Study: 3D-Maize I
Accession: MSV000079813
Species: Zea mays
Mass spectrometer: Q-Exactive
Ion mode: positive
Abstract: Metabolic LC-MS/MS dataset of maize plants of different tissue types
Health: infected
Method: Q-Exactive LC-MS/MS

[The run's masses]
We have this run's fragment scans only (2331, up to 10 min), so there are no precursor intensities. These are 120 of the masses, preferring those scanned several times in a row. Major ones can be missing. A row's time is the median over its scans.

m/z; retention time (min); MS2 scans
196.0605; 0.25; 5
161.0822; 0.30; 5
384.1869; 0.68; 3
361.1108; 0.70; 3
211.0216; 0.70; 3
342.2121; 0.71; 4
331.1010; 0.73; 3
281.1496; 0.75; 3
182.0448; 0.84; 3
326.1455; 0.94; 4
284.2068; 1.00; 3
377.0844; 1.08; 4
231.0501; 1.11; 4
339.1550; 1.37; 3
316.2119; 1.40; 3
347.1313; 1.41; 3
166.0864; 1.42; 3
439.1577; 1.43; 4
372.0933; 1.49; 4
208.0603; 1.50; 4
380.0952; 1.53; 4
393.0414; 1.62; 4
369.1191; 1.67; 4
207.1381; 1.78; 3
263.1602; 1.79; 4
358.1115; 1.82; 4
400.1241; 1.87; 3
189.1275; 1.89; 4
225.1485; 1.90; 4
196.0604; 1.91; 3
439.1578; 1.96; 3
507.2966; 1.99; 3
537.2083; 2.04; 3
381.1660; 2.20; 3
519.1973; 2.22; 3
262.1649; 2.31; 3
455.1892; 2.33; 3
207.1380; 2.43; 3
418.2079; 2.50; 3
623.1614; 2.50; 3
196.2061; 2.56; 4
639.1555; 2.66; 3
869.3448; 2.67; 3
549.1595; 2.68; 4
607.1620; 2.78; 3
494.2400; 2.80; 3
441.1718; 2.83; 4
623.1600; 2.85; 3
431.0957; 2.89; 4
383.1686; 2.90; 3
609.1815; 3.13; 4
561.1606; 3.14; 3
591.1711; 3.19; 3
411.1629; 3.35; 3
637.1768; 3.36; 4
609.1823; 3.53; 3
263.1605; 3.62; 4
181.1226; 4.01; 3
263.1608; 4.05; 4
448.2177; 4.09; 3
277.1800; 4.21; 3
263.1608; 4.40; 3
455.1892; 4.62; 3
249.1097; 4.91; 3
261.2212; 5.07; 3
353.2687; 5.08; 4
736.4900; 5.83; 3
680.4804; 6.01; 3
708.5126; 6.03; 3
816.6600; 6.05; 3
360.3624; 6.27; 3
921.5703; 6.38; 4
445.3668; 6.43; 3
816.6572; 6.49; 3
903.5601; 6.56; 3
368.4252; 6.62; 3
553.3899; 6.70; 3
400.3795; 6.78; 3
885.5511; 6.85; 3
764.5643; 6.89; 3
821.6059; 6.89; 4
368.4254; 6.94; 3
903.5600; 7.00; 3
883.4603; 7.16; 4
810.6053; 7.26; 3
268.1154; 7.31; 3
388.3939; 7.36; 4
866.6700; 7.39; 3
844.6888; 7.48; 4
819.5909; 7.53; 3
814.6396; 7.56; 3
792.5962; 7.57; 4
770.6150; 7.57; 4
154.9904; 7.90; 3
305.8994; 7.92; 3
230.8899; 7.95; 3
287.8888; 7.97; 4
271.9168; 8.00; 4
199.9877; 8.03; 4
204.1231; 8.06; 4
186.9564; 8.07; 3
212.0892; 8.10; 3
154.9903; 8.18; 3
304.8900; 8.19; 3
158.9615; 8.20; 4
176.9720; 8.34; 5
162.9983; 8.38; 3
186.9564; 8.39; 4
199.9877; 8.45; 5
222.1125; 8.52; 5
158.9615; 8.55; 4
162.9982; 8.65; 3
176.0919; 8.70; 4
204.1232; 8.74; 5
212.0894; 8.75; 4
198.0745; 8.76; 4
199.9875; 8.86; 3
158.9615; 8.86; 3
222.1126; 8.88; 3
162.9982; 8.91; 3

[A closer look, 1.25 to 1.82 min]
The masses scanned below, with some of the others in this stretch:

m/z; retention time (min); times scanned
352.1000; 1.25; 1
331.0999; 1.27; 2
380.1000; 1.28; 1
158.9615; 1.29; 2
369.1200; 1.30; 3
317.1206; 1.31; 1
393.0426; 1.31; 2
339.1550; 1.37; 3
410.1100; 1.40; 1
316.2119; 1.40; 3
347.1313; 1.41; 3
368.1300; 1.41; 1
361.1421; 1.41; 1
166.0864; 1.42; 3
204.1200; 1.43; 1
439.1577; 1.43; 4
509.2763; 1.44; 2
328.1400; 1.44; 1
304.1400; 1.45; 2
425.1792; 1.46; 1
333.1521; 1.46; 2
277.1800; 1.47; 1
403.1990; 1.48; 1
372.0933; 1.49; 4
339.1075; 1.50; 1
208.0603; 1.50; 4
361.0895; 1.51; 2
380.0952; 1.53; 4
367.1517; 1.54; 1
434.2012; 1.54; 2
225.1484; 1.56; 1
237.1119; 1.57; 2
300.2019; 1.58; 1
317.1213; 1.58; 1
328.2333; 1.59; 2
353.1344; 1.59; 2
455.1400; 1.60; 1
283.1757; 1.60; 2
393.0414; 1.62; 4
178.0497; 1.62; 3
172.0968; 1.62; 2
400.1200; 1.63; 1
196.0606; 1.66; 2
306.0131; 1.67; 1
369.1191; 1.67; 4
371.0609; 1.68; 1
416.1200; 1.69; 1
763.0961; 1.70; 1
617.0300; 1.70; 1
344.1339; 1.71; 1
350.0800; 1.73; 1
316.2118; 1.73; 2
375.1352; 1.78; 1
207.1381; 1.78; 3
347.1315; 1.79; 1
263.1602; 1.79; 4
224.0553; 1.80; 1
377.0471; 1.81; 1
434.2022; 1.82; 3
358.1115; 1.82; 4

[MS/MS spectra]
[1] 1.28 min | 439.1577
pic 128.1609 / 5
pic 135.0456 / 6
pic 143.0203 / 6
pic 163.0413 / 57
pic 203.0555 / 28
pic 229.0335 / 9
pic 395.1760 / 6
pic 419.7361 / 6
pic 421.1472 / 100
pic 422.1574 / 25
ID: Likely formula C19H28O10 ([M+Na]+, ion C19H28NaO10+).
Peak assignments: m/z 422.1574 C19H27NaO9+•; m/z 421.1472 C19H26NaO9+ loss of H2O; m/z 229.0335 C7H10NaO7+; m/z 203.0555 C8H11O6+

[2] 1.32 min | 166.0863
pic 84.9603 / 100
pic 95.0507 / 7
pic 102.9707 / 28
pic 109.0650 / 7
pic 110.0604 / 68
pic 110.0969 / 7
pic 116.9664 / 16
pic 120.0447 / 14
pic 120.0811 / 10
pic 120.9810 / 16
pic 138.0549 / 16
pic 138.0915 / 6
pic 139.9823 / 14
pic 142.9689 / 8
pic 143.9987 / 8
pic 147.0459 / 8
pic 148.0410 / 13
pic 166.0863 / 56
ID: Composition C9H12NO2+; not identified further.

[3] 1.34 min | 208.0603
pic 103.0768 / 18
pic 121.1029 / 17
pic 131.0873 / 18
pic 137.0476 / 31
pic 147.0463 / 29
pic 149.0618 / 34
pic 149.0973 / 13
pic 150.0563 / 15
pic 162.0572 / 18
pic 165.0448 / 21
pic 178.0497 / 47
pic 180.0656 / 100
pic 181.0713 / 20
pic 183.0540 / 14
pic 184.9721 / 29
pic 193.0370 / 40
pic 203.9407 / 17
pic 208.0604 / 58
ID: Best ion formula, uncertain: C10H10NO4+.

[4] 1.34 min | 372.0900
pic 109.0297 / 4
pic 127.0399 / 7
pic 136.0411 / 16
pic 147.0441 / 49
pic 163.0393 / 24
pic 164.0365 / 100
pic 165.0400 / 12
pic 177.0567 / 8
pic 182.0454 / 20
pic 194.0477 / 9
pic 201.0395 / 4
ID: Best ion formula, uncertain: C15H18NO10+. Much of the strong signal is not assigned to this ion.

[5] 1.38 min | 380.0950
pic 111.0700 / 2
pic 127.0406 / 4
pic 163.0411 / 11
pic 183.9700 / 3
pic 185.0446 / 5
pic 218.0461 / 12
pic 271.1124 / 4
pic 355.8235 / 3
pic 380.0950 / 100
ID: Tentatively HMBOA + O-Hex, COc1ccc2c(c1)OC(OC1OC(CO)C(O)C(O)C1O)C(=O)N2 or a related isomer (C15H19NO9, [M+Na]+). A better scan would help confirm this.
Peak assignments: m/z 380.0950 C15H19NNaO9+ (precursor); m/z 218.0461 C11H8NO4+; m/z 185.0446 C8H9O5+

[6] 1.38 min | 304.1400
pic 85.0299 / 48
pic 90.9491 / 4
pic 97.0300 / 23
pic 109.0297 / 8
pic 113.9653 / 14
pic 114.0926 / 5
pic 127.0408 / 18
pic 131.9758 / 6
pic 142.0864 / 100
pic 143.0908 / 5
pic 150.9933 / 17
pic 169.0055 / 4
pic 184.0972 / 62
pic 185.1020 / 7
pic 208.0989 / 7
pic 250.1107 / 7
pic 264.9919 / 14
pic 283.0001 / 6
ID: Best ion formula, uncertain: C13H22NO7+. A better scan would help confirm this.
Peak assignments: m/z 184.0972 C9H14NO3+; m/z 142.0864 C7H12NO2+

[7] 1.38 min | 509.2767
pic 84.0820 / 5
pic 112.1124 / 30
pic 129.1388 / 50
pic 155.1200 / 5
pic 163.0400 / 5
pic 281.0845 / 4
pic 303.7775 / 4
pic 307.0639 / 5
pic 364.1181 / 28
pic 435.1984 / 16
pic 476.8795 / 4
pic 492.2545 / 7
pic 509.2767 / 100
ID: Likely formula C28H36N4O5 ([M+H]+, ion C28H37N4O5+).
Peak assignments: m/z 509.2767 C28H37N4O5+ (precursor); m/z 364.1181 C21H18NO5+; m/z 163.0400 C9H7O3+; m/z 129.1388 C7H17N2+; m/z 112.1124 C7H14N+; m/z 84.0820 C5H10N+

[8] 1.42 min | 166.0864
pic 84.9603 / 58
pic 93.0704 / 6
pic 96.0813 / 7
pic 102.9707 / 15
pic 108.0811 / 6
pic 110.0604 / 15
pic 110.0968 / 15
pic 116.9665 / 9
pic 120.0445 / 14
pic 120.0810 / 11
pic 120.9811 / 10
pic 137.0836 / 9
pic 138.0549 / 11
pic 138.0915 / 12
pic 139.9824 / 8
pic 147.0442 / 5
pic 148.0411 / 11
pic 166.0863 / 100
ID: Likely formula C9H11NO2 ([M+H]+, ion C9H12NO2+).

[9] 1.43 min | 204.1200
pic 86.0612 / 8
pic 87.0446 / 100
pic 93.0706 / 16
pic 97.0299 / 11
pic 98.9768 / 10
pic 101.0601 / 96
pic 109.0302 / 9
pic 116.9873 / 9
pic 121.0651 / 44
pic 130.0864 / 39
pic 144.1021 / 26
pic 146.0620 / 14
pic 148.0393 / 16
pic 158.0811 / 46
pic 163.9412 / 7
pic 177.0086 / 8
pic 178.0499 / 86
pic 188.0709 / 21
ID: Unassigned.

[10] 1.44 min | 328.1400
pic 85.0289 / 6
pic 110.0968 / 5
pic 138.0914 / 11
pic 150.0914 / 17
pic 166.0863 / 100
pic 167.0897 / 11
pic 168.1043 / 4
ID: Best ion formula, uncertain: C15H22NO7+.
Peak assignments: m/z 166.0863 C9H12NO2+; m/z 150.0914 C9H12NO+; m/z 138.0914 C8H12NO+; m/z 110.0968 C7H12N+; m/z 85.0289 C4H5O2+

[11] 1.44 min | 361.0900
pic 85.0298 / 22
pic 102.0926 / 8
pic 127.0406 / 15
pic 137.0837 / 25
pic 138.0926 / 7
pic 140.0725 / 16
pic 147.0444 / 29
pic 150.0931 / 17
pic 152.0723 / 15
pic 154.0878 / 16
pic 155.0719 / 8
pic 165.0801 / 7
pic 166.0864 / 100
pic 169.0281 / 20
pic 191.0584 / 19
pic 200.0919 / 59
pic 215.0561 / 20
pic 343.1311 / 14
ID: Likely formula C16H18O8 ([M+Na]+, ion C16H18NaO8+). Much of the strong signal is not assigned to this ion.

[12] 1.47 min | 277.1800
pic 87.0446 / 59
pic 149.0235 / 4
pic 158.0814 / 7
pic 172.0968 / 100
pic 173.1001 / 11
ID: Best ion formula, uncertain: C17H25O3+. A better scan would help confirm this. Much of the strong signal is not assigned to this ion.

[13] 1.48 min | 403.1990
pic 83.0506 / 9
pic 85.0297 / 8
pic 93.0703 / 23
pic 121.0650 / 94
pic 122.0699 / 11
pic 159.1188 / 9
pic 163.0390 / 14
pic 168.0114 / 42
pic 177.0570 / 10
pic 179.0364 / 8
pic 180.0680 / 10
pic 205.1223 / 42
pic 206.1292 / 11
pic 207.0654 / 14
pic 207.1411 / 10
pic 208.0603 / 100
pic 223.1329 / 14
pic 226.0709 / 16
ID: Fragments with one fitting formula: 93.0703 C7H9+.

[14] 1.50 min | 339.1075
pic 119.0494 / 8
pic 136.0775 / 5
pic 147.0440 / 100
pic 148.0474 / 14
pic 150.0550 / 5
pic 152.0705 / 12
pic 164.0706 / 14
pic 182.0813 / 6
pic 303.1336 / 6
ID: Appears at about the same time as scan 11, and together they fit one molecule, C16H18O8, as [M+Na]+ there and [M+H]+ here. The ion is then C16H19O8+.
Structure candidates for C16H18O8 [M+H]+, most likely first: O=C(C=Cc1ccc(O)cc1)OC1CC(O)(C(=O)O)CC(O)C1O: 0.17; 4-P-Coumaroylquinic acid, O=C(C=Cc1ccc(O)cc1)OC1C(O)CC(O)(C(=O)O)CC1O: 0.08; O=C(C=Cc1ccc(O)cc1)OC1(C(=O)O)CC(O)C(O)C(O)C1: 0.04; O=C(C=Cc1ccc(O)cc1)OC(=O)C1(O)CC(O)C(O)C(O)C1: 0.03; other: 0.68
Peak assignments: m/z 147.0440 C9H7O2+; m/z 119.0494 C8H7O+

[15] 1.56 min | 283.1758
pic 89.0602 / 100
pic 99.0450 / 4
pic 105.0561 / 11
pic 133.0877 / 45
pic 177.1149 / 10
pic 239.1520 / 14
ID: Neutral formula C12H26O7 ([M+H]+); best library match Hexaethylene glycol, SMILES OCCOCCOCCOCCOCCOCCO. A positional isomer or stereoisomer could give the same spectrum. Belongs to Organooxygen compounds.
Peak assignments: m/z 89.0602 C4H9O2+ from *CCOCCO

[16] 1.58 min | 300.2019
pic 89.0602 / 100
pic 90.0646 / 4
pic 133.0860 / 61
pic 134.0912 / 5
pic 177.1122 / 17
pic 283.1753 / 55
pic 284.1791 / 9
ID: Appears at about the same time as scan 15, and together they fit one molecule, C12H26O7, as [M+H]+ there and [M+NH4]+ here. Best structure, with high confidence: Hexaethylene glycol, OCCOCCOCCOCCOCCOCCO (C12H26O7, [M+NH4]+).
Structure candidates for C12H26O7 [M+NH4]+, most likely first: Hexaethylene glycol, OCCOCCOCCOCCOCCOCCO: 0.94; other: 0.06
Peak assignments: m/z 283.1753 C12H27O7+ loss of NH3; m/z 133.0860 C6H13O3+ from *CCOCCOCCO; m/z 89.0602 C4H9O2+ from *CCOCCO

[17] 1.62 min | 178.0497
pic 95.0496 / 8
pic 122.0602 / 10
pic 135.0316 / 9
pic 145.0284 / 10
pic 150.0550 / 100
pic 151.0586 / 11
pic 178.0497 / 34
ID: Composition C9H8NO3+; not identified further.
Peak assignments: m/z 178.0497 C9H8NO3+ (precursor); m/z 150.0550 C8H8NO2+ loss of CO; m/z 122.0602 C7H8NO+ loss of C2O2; m/z 95.0496 C6H7O+ loss of C3HNO2

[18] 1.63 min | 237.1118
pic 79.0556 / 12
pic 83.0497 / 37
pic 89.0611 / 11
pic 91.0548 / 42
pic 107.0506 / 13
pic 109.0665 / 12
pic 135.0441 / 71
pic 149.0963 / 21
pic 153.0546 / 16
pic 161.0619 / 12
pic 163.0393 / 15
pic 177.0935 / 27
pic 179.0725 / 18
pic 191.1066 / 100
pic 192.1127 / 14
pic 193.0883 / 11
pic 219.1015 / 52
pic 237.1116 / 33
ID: Composition C13H17O4+; not identified further.
Peak assignments: m/z 237.1116 C13H17O4+ (precursor); m/z 219.1015 C13H15O3+ loss of H2O; m/z 191.1066 C12H15O2+ loss of CH2O2; m/z 163.0393 C9H7O3+ loss of C4H10O; m/z 153.0546 C8H9O3+ loss of C5H8O; m/z 149.0963 C10H13O+ loss of C3H4O3; m/z 135.0441 C8H7O2+; m/z 91.0548 C7H7+; m/z 83.0497 C5H7O+

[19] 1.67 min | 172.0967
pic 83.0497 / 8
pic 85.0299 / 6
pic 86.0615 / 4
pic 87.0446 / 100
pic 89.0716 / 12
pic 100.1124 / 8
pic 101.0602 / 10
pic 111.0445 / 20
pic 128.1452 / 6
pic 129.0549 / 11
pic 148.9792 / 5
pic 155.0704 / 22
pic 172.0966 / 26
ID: Composition C8H14NO3+; not identified further.
Peak assignments: m/z 172.0966 C8H14NO3+ (precursor); m/z 155.0704 C8H11O3+ loss of NH3; m/z 129.0549 C6H9O3+ loss of C2H5N; m/z 111.0445 C6H7O2+ loss of C2H7NO; m/z 101.0602 C5H9O2+ loss of C3H5NO; m/z 100.1124 C6H14N+ loss of C2O3; m/z 87.0446 C4H7O2+ loss of C4H7NO; m/z 83.0497 C5H7O+ loss of C3H7NO2

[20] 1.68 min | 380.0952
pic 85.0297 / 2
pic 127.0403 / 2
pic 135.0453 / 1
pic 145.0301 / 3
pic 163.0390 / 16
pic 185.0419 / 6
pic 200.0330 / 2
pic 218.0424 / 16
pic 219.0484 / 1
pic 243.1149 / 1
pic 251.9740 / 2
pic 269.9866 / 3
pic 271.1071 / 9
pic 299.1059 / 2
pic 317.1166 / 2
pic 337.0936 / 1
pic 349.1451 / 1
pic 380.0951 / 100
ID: Likely formula C15H19NO9 ([M+Na]+, ion C15H19NNaO9+).
Peak assignments: m/z 380.0951 C15H19NNaO9+ (precursor); m/z 271.1071 C12H17NO6+•; m/z 269.9866 C7H5NNaO9+; m/z 218.0424 C9H9NNaO4+; m/z 200.0330 C9H7NNaO3+; m/z 185.0419 C6H10NaO5+; m/z 163.0390 C9H7O3+; m/z 135.0453 C8H7O2+

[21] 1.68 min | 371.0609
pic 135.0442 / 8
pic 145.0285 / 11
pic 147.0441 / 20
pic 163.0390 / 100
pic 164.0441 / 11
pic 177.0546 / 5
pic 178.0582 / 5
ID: Likely formula C15H14O11 ([M+H]+, ion C15H15O11+).
Structure candidates for C15H14O11 [M+H]+, most likely first: 2-O-Caffeoylhydroxycitric acid, O=C(O)CC(O)(C(=O)O)C(OC(=O)C=Cc1ccc(O)c(O)c1)C(=O)O: 0.17; other: 0.83
Peak assignments: m/z 177.0546 C10H9O3+; m/z 163.0390 C9H7O3+; m/z 147.0441 C9H7O2+; m/z 145.0285 C9H5O2+; m/z 135.0442 C8H7O2+

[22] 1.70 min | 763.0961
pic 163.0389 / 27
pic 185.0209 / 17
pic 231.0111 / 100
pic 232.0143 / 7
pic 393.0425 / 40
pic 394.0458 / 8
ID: Appears at about the same time as scan 21, and the two masses fit one molecule, C15H14O11, as [M+H]+ there and [2M+Na]+ here. That would make the ion C30H28NaO22+.
Peak assignments: m/z 231.0111 C6H8NaO8+; m/z 185.0209 C9H6NaO3+; m/z 163.0389 C9H7O3+

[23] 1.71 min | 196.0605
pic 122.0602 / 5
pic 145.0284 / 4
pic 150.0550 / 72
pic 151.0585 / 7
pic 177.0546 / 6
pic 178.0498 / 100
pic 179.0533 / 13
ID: Composition C9H10NO4+; not identified further.
Peak assignments: m/z 178.0498 C9H8NO3+ loss of H2O; m/z 150.0550 C8H8NO2+ loss of CH2O2; m/z 122.0602 C7H8NO+ loss of C2H2O3

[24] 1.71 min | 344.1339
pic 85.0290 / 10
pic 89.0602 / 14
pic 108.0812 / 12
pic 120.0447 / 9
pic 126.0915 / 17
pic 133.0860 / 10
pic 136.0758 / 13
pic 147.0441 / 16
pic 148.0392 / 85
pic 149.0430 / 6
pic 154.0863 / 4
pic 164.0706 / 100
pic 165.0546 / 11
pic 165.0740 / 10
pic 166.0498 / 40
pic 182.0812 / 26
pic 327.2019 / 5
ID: Composition C15H22NO8+; not identified further.
Peak assignments: m/z 182.0812 C9H12NO3+; m/z 166.0498 C8H8NO3+; m/z 165.0546 C9H9O3+; m/z 164.0706 C9H10NO2+; m/z 154.0863 C8H12NO2+; m/z 147.0441 C9H7O2+; m/z 133.0860 C6H13O3+; m/z 89.0602 C4H9O2+; m/z 85.0290 C4H5O2+

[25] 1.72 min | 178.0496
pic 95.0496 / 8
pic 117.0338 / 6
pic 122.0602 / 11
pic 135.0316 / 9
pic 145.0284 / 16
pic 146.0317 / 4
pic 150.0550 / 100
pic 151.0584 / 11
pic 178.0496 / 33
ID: Composition C9H8NO3+; not identified further.
Peak assignments: m/z 178.0496 C9H8NO3+ (precursor); m/z 150.0550 C8H8NO2+ loss of CO; m/z 122.0602 C7H8NO+ loss of C2O2; m/z 117.0338 C8H5O+ loss of CH3NO2; m/z 95.0496 C6H7O+ loss of C3HNO2

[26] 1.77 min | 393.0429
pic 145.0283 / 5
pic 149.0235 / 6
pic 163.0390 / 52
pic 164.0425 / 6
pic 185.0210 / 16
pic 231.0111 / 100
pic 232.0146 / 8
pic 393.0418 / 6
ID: Elutes with scan 21, and together they fit one molecule, C15H14O11, as [M+H]+ there and [M+Na]+ here. [M+Na]+ of C15H14O11; best candidate, uncertain: 2-O-Caffeoylhydroxycitric acid, O=C(O)CC(O)(C(=O)O)C(OC(=O)C=Cc1ccc(O)c(O)c1)C(=O)O.
Structure candidates for C15H14O11 [M+Na]+, most likely first: 2-O-Caffeoylhydroxycitric acid, O=C(O)CC(O)(C(=O)O)C(OC(=O)C=Cc1ccc(O)c(O)c1)C(=O)O: 0.59; other: 0.41
Peak assignments: m/z 393.0418 C15H14NaO11+ (precursor); m/z 231.0111 C6H8NaO8+; m/z 185.0210 C9H6NaO3+; m/z 163.0390 C9H7O3+; m/z 149.0235 C8H5O3+; m/z 145.0283 C9H5O2+

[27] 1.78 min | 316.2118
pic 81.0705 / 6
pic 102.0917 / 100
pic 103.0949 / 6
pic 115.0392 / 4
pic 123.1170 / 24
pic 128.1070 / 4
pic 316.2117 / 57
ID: Likely formula C16H29NO5 ([M+H]+, ion C16H30NO5+). Class: Fatty Acyls.
Structure candidates for C16H29NO5 [M+H]+, most likely first: COC(=O)CCC(=O)OCCN1C(C)(C)CC(O)CC1(C)C: 0.11; CC1(C)CC(OC(=O)CCCC(=O)O)CC(C)(C)N1CCO (in silico): 0.03; COC(=O)CCC(=O)OC1CC(C)(C)N(CCO)C(C)(C)C1 (in silico): 0.03; other: 0.83
Peak assignments: m/z 316.2117 C16H30NO5+ (precursor); m/z 128.1070 C7H14NO+; m/z 123.1170 C9H15+; m/z 115.0392 C5H7O3+; m/z 102.0917 C5H12NO+; m/z 81.0705 C6H9+

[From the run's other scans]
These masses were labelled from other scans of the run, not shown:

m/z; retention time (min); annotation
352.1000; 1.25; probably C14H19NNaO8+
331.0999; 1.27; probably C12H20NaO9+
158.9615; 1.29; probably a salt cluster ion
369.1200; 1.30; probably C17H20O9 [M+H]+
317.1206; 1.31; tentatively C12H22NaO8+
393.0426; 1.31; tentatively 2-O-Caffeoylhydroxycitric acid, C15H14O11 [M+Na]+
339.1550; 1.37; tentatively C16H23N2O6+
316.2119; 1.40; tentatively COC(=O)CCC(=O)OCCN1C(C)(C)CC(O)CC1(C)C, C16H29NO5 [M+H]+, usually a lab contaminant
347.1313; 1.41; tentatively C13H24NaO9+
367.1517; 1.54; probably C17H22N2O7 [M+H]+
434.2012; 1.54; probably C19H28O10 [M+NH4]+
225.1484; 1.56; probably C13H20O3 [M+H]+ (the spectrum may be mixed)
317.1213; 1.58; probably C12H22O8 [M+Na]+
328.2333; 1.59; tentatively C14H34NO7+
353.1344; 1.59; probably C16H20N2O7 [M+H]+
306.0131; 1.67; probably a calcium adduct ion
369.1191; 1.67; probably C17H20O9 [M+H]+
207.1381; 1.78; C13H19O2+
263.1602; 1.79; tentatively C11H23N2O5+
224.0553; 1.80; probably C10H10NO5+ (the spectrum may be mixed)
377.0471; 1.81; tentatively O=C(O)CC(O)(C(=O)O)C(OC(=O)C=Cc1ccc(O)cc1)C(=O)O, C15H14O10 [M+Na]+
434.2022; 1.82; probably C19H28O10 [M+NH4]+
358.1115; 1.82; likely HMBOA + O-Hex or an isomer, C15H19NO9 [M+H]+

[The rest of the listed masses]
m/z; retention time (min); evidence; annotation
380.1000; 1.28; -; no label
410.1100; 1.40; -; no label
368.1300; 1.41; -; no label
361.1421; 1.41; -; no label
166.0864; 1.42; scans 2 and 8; probably C9H11NO2 [M+H]+
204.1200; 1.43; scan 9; no label
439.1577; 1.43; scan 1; probably C19H28O10 [M+Na]+
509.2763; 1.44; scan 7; probably C28H36N4O5 [M+H]+
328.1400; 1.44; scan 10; tentatively C15H22NO7+
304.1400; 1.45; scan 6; tentatively C13H22NO7+
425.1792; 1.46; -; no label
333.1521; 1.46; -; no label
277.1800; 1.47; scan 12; tentatively C17H25O3+ (the spectrum may be mixed)
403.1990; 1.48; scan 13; no label
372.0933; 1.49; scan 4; tentatively C15H18NO10+ (the spectrum may be mixed)
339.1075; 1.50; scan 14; probably C16H18O8 [M+H]+
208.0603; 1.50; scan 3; tentatively C10H10NO4+
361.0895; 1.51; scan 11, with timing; probably [M+Na]+ of the molecule that gives 339.1075 (C16H18O8)
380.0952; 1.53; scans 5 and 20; tentatively HMBOA + O-Hex or an isomer, C15H19NO9 [M+Na]+
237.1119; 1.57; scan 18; C13H17O4+
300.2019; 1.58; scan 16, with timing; probably [M+NH4]+ of the molecule that gives 283.1757 (putatively Hexaethylene glycol), usually a lab contaminant
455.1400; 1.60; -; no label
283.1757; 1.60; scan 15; putatively Hexaethylene glycol, C12H26O7 [M+H]+, usually a lab contaminant
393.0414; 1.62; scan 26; tentatively 2-O-Caffeoylhydroxycitric acid, C15H14O11 [M+Na]+
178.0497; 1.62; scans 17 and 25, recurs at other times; C9H8NO3+ (perhaps background, or a peak's tail)
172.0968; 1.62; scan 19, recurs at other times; C8H14NO3+ (perhaps background, or a peak's tail)
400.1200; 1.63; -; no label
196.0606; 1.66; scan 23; C9H10NO4+
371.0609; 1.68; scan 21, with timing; probably [M+H]+ of the molecule that gives 393.0414 (tentatively 2-O-Caffeoylhydroxycitric acid)
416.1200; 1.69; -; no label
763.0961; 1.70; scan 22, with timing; probably [2M+Na]+ of the molecule that gives 393.0414 (tentatively 2-O-Caffeoylhydroxycitric acid)
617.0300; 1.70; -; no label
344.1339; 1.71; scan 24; C15H22NO8+
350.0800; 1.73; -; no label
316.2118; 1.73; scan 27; probably C16H29NO5 [M+H]+
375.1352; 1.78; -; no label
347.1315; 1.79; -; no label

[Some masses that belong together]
- At 1.50 min, 2 masses probably come from one molecule, C16H18O8: 339.1075 [M+H]+ and 361.0895 [M+Na]+.
- At 1.60 min, 2 masses probably come from one molecule, putatively Hexaethylene glycol (C12H26O7), usually a lab contaminant: 283.1757 [M+H]+ and 300.2019 [M+NH4]+.
- At 1.62 min, 3 masses probably come from one molecule, tentatively 2-O-Caffeoylhydroxycitric acid (C15H14O11): 393.0414 [M+Na]+, 371.0609 [M+H]+ and 763.0961 [2M+Na]+.